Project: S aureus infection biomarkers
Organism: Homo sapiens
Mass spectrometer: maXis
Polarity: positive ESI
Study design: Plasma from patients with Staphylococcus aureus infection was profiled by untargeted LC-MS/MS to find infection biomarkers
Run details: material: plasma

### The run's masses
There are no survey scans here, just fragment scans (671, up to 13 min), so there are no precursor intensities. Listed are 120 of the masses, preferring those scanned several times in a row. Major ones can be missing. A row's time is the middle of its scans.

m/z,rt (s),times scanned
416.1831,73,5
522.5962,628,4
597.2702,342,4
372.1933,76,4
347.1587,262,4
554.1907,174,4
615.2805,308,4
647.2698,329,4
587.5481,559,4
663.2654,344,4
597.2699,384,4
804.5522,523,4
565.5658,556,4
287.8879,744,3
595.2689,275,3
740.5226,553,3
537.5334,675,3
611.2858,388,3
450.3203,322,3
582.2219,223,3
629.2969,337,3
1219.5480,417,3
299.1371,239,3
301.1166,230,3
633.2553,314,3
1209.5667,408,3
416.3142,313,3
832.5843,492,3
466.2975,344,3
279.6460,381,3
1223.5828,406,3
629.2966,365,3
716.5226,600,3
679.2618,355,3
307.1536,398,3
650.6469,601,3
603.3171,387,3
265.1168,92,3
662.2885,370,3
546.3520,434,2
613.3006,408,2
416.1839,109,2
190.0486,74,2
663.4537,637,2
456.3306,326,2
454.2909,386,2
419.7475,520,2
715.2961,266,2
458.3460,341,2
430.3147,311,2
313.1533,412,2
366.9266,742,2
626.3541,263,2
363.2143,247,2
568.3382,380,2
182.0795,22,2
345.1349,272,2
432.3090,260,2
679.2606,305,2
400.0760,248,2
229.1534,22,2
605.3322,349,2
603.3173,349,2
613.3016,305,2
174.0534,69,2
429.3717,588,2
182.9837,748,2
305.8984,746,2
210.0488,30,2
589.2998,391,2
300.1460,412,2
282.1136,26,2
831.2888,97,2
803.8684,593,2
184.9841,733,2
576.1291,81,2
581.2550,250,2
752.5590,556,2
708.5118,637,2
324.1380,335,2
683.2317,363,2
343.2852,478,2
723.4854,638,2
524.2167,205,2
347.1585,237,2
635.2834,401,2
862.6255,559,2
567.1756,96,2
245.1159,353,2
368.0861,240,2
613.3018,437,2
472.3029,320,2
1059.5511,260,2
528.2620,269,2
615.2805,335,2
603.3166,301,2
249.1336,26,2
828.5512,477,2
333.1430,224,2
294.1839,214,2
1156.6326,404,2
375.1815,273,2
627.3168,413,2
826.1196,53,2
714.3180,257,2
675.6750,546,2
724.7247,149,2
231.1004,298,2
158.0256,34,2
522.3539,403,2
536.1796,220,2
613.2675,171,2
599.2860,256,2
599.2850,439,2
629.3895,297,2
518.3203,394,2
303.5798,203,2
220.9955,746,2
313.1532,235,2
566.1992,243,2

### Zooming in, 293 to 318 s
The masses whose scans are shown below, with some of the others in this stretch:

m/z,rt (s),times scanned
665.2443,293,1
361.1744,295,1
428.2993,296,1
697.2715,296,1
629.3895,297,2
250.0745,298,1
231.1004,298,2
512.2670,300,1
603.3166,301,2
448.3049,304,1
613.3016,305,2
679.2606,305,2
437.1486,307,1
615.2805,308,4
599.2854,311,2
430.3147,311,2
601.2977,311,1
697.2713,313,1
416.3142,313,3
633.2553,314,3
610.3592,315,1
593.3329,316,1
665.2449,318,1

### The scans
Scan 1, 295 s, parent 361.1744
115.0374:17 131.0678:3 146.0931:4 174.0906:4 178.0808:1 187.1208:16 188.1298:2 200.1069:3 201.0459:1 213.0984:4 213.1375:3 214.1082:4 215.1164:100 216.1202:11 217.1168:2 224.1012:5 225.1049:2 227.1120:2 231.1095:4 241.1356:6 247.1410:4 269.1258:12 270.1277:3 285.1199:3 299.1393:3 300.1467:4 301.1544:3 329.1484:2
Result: Ion formula probably C19H25N2O5+.
Peak formulas, by exact mass:
  115.0374 C5H7O3+
  187.1208 C12H15N2+ (loss of C7H10O5)
  215.1164 C13H15N2O+ (loss of C6H10O4)
  231.1095 C13H15N2O2+ (loss of C6H10O3)
  269.1258 C16H17N2O2+ (loss of C3H8O3)

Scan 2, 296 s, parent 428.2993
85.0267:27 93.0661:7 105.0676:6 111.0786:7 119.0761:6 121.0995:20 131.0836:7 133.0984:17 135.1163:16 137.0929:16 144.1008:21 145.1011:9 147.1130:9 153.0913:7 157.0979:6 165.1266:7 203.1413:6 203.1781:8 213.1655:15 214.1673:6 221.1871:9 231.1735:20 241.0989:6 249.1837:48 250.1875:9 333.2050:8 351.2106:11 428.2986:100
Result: Fragments are those of a acylcarnitine. Mass fits CAR 16:2;O2, C23H41NO6, as [M+H]+.
Peak formulas, by exact mass:
  85.0267 C4H5O2+
  105.0676 C8H9+
  111.0786 C7H11O+
  121.0995 C9H13+
  131.0836 C10H11+
  133.0984 C10H13+
  135.1163 C10H15+
  144.1008 C7H14NO2+
  145.1011 C11H13+
  153.0913 C9H13O2+
  165.1266 C11H17O+
  203.1413 C14H19O+
  203.1781 C15H23+
  221.1871 C15H25O+
  231.1735 C16H23O+
  249.1837 C16H25O2+ (loss of C7H17NO4)
  333.2050 C20H29O4+
  351.2106 C20H31O5+
  428.2986 C23H42NO6+ precursor

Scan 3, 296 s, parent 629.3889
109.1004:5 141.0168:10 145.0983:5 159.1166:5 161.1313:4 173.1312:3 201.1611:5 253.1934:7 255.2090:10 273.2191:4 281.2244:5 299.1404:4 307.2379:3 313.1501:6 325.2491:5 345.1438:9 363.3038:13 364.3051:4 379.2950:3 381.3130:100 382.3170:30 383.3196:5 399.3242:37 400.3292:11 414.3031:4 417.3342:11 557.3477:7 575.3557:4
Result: Ion C33H57O11+, likely [M+H]+ of C33H56O11; structure open.

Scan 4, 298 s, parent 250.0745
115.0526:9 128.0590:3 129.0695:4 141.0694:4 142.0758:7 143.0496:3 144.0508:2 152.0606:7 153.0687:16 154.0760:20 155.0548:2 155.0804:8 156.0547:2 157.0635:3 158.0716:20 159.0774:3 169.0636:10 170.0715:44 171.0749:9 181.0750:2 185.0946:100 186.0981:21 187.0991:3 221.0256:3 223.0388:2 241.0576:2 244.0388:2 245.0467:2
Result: Ranked ion formulas (unconfirmed): C12H13ClN3O+, score 0.09.

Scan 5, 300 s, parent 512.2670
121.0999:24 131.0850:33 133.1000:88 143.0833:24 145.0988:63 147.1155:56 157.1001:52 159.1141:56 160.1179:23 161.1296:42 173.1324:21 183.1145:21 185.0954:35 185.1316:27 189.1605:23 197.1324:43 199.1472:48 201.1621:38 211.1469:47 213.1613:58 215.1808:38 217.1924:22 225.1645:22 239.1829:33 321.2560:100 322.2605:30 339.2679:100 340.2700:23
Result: Ion formula probably C26H42NO7S+. Class: Steroids and steroid derivatives.
Peak formulas, by exact mass:
  121.0999 C9H13+
  131.0850 C10H11+
  133.1000 C10H13+
  143.0833 C11H11+
  145.0988 C11H13+
  147.1155 C11H15+
  157.1001 C12H13+
  159.1141 C12H15+
  161.1296 C12H17+
  173.1324 C13H17+
  183.1145 C14H15+
  185.0954 C13H13O+
  185.1316 C14H17+
  189.1605 C14H21+
  199.1472 C15H19+
  201.1621 C15H21+
  211.1469 C16H19+
  213.1613 C16H21+
  215.1808 C13H27S+
  217.1924 C16H25+
  225.1645 C14H25S+
  239.1829 C15H27S+

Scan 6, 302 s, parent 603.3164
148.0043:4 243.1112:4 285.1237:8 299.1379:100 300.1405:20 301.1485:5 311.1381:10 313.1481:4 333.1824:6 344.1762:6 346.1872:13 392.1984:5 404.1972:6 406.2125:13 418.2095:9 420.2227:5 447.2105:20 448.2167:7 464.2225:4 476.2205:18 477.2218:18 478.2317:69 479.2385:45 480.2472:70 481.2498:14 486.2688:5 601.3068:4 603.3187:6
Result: Ion C34H43N4O6+, likely [M+H]+ of C34H42N4O6; structure open. Class: Tetrapyrroles and derivatives.
Peak formulas, by exact mass:
  243.1112 C14H15N2O2+
  301.1485 C12H21N4O5+
  313.1481 C13H21N4O5+
  333.1824 C23H25O2+
  346.1872 C22H24N3O+
  392.1984 C28H26NO+
  404.1972 C24H26N3O3+ (loss of C10H17NO3)
  418.2095 C25H28N3O3+ (loss of C9H15NO3)
  420.2227 C25H30N3O3+ (loss of C9H13NO3)
  447.2105 C28H31O5+ (loss of C6H12N4O)
  476.2205 C32H30NO3+
  477.2218 C29H33O6+ (loss of C5H10N4)
  479.2385 C29H35O6+ (loss of C5H8N4)
  486.2688 C30H36N3O3+ (loss of C4H7NO3)
  603.3187 C34H43N4O6+ precursor
Chance of each structure for C34H42N4O6 [M+H]+:
  C=CC1=C(C)C(Cc2[nH]c(C=C3N=C(CC4NC(=O)C(C)C4=CC)C(C)=C3CCC(=O)O)c(CCC(=O)OC)c2C)NC1=O 16%
  not listed 84%

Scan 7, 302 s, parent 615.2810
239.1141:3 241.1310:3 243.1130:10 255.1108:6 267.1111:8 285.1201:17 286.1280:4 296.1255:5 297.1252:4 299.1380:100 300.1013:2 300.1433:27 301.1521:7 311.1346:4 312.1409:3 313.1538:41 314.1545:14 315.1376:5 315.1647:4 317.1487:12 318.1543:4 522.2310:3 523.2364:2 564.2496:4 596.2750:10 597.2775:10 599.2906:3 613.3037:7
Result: Ion formula probably C34H39N4O7+.
Peak formulas, by exact mass:
  255.1108 C15H15N2O2+
  267.1111 C16H15N2O2+
  285.1201 C16H17N2O3+
  286.1280 C13H20NO6+
  296.1255 C18H18NO3+
  301.1521 C17H21N2O3+
  315.1376 C22H19O2+

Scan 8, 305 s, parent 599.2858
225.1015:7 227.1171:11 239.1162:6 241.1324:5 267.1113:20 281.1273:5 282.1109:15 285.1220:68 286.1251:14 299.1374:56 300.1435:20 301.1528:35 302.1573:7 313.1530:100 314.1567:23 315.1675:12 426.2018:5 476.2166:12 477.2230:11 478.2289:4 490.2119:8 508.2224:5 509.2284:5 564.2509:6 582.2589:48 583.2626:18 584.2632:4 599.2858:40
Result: Tentatively C=CC1=C(C)C(=Cc2[nH]c(Cc3[nH]c(C=C4NC(=O)C(C)=C4C=C)c(C)c3CCC(=O)O)c(CCC(=O)OC)c2C)NC1=O or a related isomer (C34H38N4O6, [M+H]+). Class: Tetrapyrroles and derivatives.
Peak formulas, by exact mass:
  225.1015 C14H13N2O+
  227.1171 C14H15N2O+
  239.1162 C15H15N2O+
  241.1324 C15H17N2O+
  267.1113 C16H15N2O2+
  282.1109 C17H16NO3+
  301.1528 C17H21N2O3+
  315.1675 C18H23N2O3+
  490.2119 C31H28N3O3+
  508.2224 C31H30N3O4+ (loss of C3H9NO2)
  582.2589 C34H36N3O6+ (loss of NH3)
  599.2858 C34H39N4O6+ precursor
Chance of each structure for C34H38N4O6 [M+H]+:
  C=CC1=C(C)C(=Cc2[nH]c(Cc3[nH]c(C=C4NC(=O)C(C)=C4C=C)c(C)c3CCC(=O)O)c(CCC(=O)OC)c2C)NC1=O 10%
  C=CC1=C(C)C(=O)NC1=Cc1[nH]c(Cc2[nH]c(C=C3NC(=O)C(C)=C3C=C)c(C)c2CCC(=O)OC)c(CCC(=O)O)c1C 4%
  not listed 86%

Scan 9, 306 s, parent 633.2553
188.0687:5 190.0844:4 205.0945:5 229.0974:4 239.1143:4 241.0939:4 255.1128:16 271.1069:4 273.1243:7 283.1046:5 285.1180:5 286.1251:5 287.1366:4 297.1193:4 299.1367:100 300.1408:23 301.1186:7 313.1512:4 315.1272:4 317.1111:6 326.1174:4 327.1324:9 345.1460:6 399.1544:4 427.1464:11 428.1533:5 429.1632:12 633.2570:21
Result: Ion formula probably C33H37N4O9+.
Peak formulas, by exact mass:
  188.0687 C11H10NO2+
  190.0844 C11H12NO2+
  205.0945 C11H13N2O2+
  283.1046 C16H15N2O3+
  286.1251 C13H20NO6+
  287.1366 C16H19N2O3+
  299.1367 C17H19N2O3+
  315.1272 C12H19N4O6+
  317.1111 C16H17N2O5+
  345.1460 C23H21O3+
  633.2570 C33H37N4O9+ precursor

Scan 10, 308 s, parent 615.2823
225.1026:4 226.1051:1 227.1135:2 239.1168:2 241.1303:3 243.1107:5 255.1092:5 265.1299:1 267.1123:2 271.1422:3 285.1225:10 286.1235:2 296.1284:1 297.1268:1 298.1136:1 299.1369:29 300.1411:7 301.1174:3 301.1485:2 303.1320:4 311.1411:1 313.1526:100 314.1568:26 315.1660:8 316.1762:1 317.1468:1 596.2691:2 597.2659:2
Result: Ion formula probably C34H39N4O7+.
Peak formulas, by exact mass:
  243.1107 C14H15N2O2+
  299.1369 C17H19N2O3+
  313.1526 C18H21N2O3+

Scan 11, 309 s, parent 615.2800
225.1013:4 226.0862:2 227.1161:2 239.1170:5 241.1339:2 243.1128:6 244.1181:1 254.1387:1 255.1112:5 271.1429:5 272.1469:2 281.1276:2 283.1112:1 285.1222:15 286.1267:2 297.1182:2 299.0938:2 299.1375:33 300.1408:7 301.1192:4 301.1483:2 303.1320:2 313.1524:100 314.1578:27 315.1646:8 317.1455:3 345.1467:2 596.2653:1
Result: Ion formula probably C34H39N4O7+.
Peak formulas, by exact mass:
  225.1013 C14H13N2O+
  239.1170 C15H15N2O+
  255.1112 C15H15N2O2+
  301.1192 C21H17O2+
  313.1524 C18H21N2O3+

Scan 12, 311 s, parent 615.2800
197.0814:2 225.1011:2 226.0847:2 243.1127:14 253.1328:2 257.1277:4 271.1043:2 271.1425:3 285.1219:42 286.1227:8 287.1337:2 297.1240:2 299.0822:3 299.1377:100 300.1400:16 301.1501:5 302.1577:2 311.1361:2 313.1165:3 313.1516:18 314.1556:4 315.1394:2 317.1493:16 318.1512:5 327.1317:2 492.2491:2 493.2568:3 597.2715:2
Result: Ion formula probably C34H39N4O7+.
Peak formulas, by exact mass:
  313.1516 C18H21N2O3+

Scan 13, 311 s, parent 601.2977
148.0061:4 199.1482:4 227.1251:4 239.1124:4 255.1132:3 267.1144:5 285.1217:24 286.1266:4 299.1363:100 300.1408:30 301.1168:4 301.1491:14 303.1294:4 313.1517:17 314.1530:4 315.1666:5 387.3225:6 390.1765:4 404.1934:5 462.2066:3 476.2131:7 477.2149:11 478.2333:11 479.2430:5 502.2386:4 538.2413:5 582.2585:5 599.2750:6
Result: Ranked ion formulas (unconfirmed): C28H45N2O12+, score 0.19.

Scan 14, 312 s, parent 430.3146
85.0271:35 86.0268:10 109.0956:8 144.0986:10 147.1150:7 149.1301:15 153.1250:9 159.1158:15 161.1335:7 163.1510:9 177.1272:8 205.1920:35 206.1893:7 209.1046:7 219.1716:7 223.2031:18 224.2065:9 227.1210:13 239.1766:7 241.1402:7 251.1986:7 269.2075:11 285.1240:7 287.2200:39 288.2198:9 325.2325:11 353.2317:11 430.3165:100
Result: Composition C23H44NO6+; not identified further. A better scan would help confirm this.
Peak formulas, by exact mass:
  85.0271 C4H5O2+
  147.1150 C11H15+
  149.1301 C11H17+
  153.1250 C10H17O+
  159.1158 C12H15+
  177.1272 C12H17O+
  205.1920 C15H25+
  206.1893 C14H24N+
  219.1716 C15H23O+
  223.2031 C15H27O+
  241.1402 C13H21O4+ (loss of C10H23NO2)
  251.1986 C16H27O2+ (loss of C7H17NO4)
  269.2075 C16H29O3+ (loss of C7H15NO3)
  287.2200 C16H31O4+ (loss of C7H13NO2)
  325.2325 C19H33O4+ (loss of C4H11NO2)
  353.2317 C20H33O5+
  430.3165 C23H44NO6+ precursor

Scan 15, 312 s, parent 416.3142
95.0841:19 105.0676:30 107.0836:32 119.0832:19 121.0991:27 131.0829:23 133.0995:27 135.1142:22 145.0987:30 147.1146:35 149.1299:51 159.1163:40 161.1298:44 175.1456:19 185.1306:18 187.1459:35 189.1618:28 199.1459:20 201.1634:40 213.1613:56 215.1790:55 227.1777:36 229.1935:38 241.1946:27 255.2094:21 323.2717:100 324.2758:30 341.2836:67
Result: [M+H-H2O]+ of C26H43NO4; probably Glycolithocholic acid, CC(CCC(=O)NCC(=O)O)C1CCC2C3CCC4CC(O)CCC4(C)C3CCC12C or a near isomer. Class: Steroids and steroid derivatives.
Peak formulas, by exact mass:
  95.0841 C7H11+
  105.0676 C8H9+
  107.0836 C8H11+
  119.0832 C9H11+
  121.0991 C9H13+
  131.0829 C10H11+
  133.0995 C10H13+
  135.1142 C10H15+
  145.0987 C11H13+
  147.1146 C11H15+
  149.1299 C11H17+
  159.1163 C12H15+
  161.1298 C12H17+
  175.1456 C13H19+
  185.1306 C14H17+
  187.1459 C14H19+
  189.1618 C14H21+
  199.1459 C15H19+
  201.1634 C15H21+
  213.1613 C16H21+
  215.1790 C16H23+
  227.1777 C17H23+ (loss of C9H19NO3)
  229.1935 C17H25+ (loss of C9H17NO3)
  241.1946 C18H25+ (loss of C8H17NO3)
  255.2094 C19H27+ (loss of C7H15NO3)
  323.2717 C24H35+ (loss of C2H7NO3)
  341.2836 C24H37O+ (loss of C2H5NO2)
Chance of each structure for C26H43NO4 [M+H-H2O]+:
  Glycolithocholic acid, CC(CCC(=O)NCC(=O)O)C1CCC2C3CCC4CC(O)CCC4(C)C3CCC12C 22%
  not listed 78%

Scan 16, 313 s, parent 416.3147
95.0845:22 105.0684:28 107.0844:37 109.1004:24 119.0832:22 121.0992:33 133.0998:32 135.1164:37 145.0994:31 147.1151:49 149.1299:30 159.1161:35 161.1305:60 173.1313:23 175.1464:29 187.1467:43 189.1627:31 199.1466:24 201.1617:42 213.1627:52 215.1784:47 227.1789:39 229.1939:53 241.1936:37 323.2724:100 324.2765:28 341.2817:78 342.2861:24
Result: [M+H-H2O]+ of C26H43NO4; probably Glycolithocholic acid, CC(CCC(=O)NCC(=O)O)C1CCC2C3CCC4CC(O)CCC4(C)C3CCC12C or a near isomer. Class: Steroids and steroid derivatives.
Peak formulas, by exact mass:
  95.0845 C7H11+
  105.0684 C8H9+
  107.0844 C8H11+
  109.1004 C8H13+
  119.0832 C9H11+
  121.0992 C9H13+
  133.0998 C10H13+
  135.1164 C10H15+
  145.0994 C11H13+
  147.1151 C11H15+
  149.1299 C11H17+
  159.1161 C12H15+
  161.1305 C12H17+
  173.1313 C13H17+
  175.1464 C13H19+
  187.1467 C14H19+
  189.1627 C14H21+
  199.1466 C15H19+
  201.1617 C15H21+
  213.1627 C16H21+
  215.1784 C16H23+
  227.1789 C17H23+ (loss of C9H19NO3)
  229.1939 C17H25+ (loss of C9H17NO3)
  241.1936 C18H25+ (loss of C8H17NO3)
  323.2724 C24H35+ (loss of C2H7NO3)
  341.2817 C24H37O+ (loss of C2H5NO2)
Chance of each structure for C26H43NO4 [M+H-H2O]+:
  Glycolithocholic acid, CC(CCC(=O)NCC(=O)O)C1CCC2C3CCC4CC(O)CCC4(C)C3CCC12C 12%
  CC(CCC(=O)O)C1CCC2C3CCC4CC(OC(=O)CN)CCC4(C)C3CCC12C 4%
  not listed 84%

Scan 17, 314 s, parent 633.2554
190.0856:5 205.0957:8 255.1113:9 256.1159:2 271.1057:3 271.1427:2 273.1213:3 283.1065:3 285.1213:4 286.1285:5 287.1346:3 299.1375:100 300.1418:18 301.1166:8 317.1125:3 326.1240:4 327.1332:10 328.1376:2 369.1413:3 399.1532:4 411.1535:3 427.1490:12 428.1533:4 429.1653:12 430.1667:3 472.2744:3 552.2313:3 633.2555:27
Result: Ion formula probably C33H37N4O9+.
Peak formulas, by exact mass:
  190.0856 C11H12NO2+
  205.0957 C11H13N2O2+
  255.1113 C15H15N2O2+
  633.2555 C33H37N4O9+ precursor

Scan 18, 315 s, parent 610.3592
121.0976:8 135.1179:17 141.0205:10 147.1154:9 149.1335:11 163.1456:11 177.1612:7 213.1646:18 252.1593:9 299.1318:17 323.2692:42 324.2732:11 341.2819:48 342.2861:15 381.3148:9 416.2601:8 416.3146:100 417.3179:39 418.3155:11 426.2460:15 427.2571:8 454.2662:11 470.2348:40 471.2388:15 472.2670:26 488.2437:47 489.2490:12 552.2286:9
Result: Ion formula probably C32H52NO10+.
Peak formulas, by exact mass:
  147.1154 C11H15+
  163.1456 C12H19+
  177.1612 C13H21+
  252.1593 C14H22NO3+
  299.1318 C11H23O9+
  323.2692 C24H35+
  341.2819 C24H37O+
  381.3148 C27H41O+
  416.2601 C21H38NO7+ (loss of C11H14O3)
  416.3146 C26H42NO3+ (loss of C6H10O7)
  418.3155 C22H44NO6+ (loss of C10H8O4)
  426.2460 C22H36NO7+ (loss of C10H16O3)
  470.2348 C23H36NO9+ (loss of C9H16O)
  488.2437 C23H38NO10+ (loss of C9H14)
Chance of each structure for C32H51NO10 [M+H]+:
  CC(CCC(=O)NCC(=O)O)C1CCC2C3CCC4CC(OC5OC(C(=O)O)C(O)C(O)C5O)CCC4(C)C3CCC12C 40%
  not listed 60%

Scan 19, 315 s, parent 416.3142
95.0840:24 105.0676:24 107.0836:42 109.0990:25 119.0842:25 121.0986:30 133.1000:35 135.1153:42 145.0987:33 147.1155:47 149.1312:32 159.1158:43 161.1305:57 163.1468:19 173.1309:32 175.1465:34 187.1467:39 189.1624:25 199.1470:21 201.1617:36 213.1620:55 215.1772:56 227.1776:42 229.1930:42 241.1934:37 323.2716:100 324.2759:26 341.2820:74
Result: [M+H-H2O]+ of C26H43NO4; probably Glycolithocholic acid, CC(CCC(=O)NCC(=O)O)C1CCC2C3CCC4CC(O)CCC4(C)C3CCC12C or a near isomer. Class: Steroids and steroid derivatives.
Peak formulas, by exact mass:
  95.0840 C7H11+
  105.0676 C8H9+
  107.0836 C8H11+
  109.0990 C8H13+
  119.0842 C9H11+
  121.0986 C9H13+
  133.1000 C10H13+
  135.1153 C10H15+
  145.0987 C11H13+
  147.1155 C11H15+
  149.1312 C11H17+
  159.1158 C12H15+
  161.1305 C12H17+
  163.1468 C12H19+
  173.1309 C13H17+
  175.1465 C13H19+
  187.1467 C14H19+
  189.1624 C14H21+
  199.1470 C15H19+
  201.1617 C15H21+
  213.1620 C16H21+
  215.1772 C16H23+
  227.1776 C17H23+ (loss of C9H19NO3)
  229.1930 C17H25+ (loss of C9H17NO3)
  241.1934 C18H25+ (loss of C8H17NO3)
  323.2716 C24H35+ (loss of C2H7NO3)
  341.2820 C24H37O+ (loss of C2H5NO2)
Chance of each structure:
  Glycolithocholic acid, CC(CCC(=O)NCC(=O)O)C1CCC2C3CCC4CC(O)CCC4(C)C3CCC12C as [M+H-H2O]+ 31%
  CC(CCC(=O)NCC(=O)O)C1CCC2C3CCC4CC=CCC4(C)C3CCC12C as [M+H]+ (in silico) 3%
  not listed 66%

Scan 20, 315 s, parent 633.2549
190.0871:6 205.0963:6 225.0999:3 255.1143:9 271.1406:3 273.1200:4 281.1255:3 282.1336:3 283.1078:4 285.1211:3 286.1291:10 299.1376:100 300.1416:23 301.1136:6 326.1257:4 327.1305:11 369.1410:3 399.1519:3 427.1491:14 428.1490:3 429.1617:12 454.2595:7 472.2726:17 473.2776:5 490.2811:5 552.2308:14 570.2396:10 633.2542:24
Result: Ion formula probably C33H37N4O9+.
Peak formulas, by exact mass:
  205.0963 C11H13N2O2+
  326.1257 C21H16N3O+
  552.2308 C29H34N3O8+ (loss of C4H3NO)
  633.2542 C33H37N4O9+ precursor

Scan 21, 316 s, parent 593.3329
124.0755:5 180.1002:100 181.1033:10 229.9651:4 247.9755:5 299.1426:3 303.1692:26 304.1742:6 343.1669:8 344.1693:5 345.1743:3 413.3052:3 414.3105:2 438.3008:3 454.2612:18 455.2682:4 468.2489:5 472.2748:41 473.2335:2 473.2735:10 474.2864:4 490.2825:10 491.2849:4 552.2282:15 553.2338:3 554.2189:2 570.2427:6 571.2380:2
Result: [M+H]+ of C33H44N4O6; best candidate, uncertain: Urobilinogen, CCC1=C(C)C(Cc2[nH]c(Cc3[nH]c(CC4NC(=O)C(C)=C4CC)c(C)c3CCC(=O)O)c(CCC(=O)O)c2C)NC1=O. Class: Tetrapyrroles and derivatives. A better scan would help confirm this.
Peak formulas, by exact mass:
  124.0755 C7H10NO+
  180.1002 C10H14NO2+
  343.1669 C24H23O2+
  472.2748 C26H38N3O5+ (loss of C7H7NO)
  490.2825 C26H40N3O6+ (loss of C7H5N)
Chance of each structure for C33H44N4O6 [M+H]+:
  Urobilinogen, CCC1=C(C)C(Cc2[nH]c(Cc3[nH]c(CC4NC(=O)C(C)=C4CC)c(C)c3CCC(=O)O)c(CCC(=O)O)c2C)NC1=O 56%
  not listed 44%

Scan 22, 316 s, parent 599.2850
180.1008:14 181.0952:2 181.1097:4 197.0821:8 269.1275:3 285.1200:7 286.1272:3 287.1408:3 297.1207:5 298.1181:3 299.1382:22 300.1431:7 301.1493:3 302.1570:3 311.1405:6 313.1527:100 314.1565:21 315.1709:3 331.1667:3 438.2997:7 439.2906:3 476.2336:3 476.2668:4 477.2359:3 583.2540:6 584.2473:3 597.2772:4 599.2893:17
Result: Ion C34H39N4O6+, likely [M+H]+ of C34H38N4O6; structure open.
Peak formulas, by exact mass:
  180.1008 C10H14NO2+
  285.1200 C16H17N2O3+
  297.1207 C17H17N2O3+
  311.1405 C23H19O+
  583.2540 C33H35N4O6+ (loss of CH4)
Chance of each structure for C34H38N4O6 [M+H]+:
  COc1cc(-c2ccc(N(C)CCN(C)c3ccc(-c4cc(OC)c(C(C)=O)c(OC)c4)nc3)cn2)cc(OC)c1C(C)=O 15%
  C=CC1=C(C)C(=O)NC1=CC1=NC(C(C)c2[nH]c(C=C3NC(=O)C(C)=C3C=C)c(C)c2CCC(=O)O)C(CCC(=O)O)=C1C 9%
  not listed 76%

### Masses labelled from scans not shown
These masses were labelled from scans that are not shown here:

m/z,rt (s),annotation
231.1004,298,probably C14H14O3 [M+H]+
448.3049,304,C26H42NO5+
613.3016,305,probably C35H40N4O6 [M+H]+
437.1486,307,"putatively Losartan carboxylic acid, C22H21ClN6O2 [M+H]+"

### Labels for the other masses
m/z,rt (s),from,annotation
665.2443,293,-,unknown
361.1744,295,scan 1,tentatively C19H25N2O5+
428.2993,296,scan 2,"CAR 16:2;O2, C23H41NO6 [M+H]+"
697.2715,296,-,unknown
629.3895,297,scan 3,probably C33H56O11 [M+H]+
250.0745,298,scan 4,unknown
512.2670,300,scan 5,tentatively C26H42NO7S+
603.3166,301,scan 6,probably C34H42N4O6 [M+H]+
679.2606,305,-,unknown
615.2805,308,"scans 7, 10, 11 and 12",tentatively C34H39N4O7+
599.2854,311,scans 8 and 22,"tentatively C=CC1=C(C)C(=Cc2[nH]c(Cc3[nH]c(C=C4NC(=O)C(C)=C4C=C)c(C)c3CCC(=O)O)c(CCC(=O)OC)c2C)NC1=O or an isomer, C34H38N4O6 [M+H]+"
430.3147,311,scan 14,probably C23H44NO6+
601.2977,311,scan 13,unknown
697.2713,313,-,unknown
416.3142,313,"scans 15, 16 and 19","likely Glycolithocholic acid or an isomer, C26H43NO4 [M+H-H2O]+"
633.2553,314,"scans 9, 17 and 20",tentatively C33H37N4O9+
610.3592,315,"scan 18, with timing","tentatively C32H52NO10+, though it may just be [M+NH4]+ of the molecule that gives 593.3329 (tentatively Urobilinogen)"
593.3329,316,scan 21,"tentatively Urobilinogen, C33H44N4O6 [M+H]+"
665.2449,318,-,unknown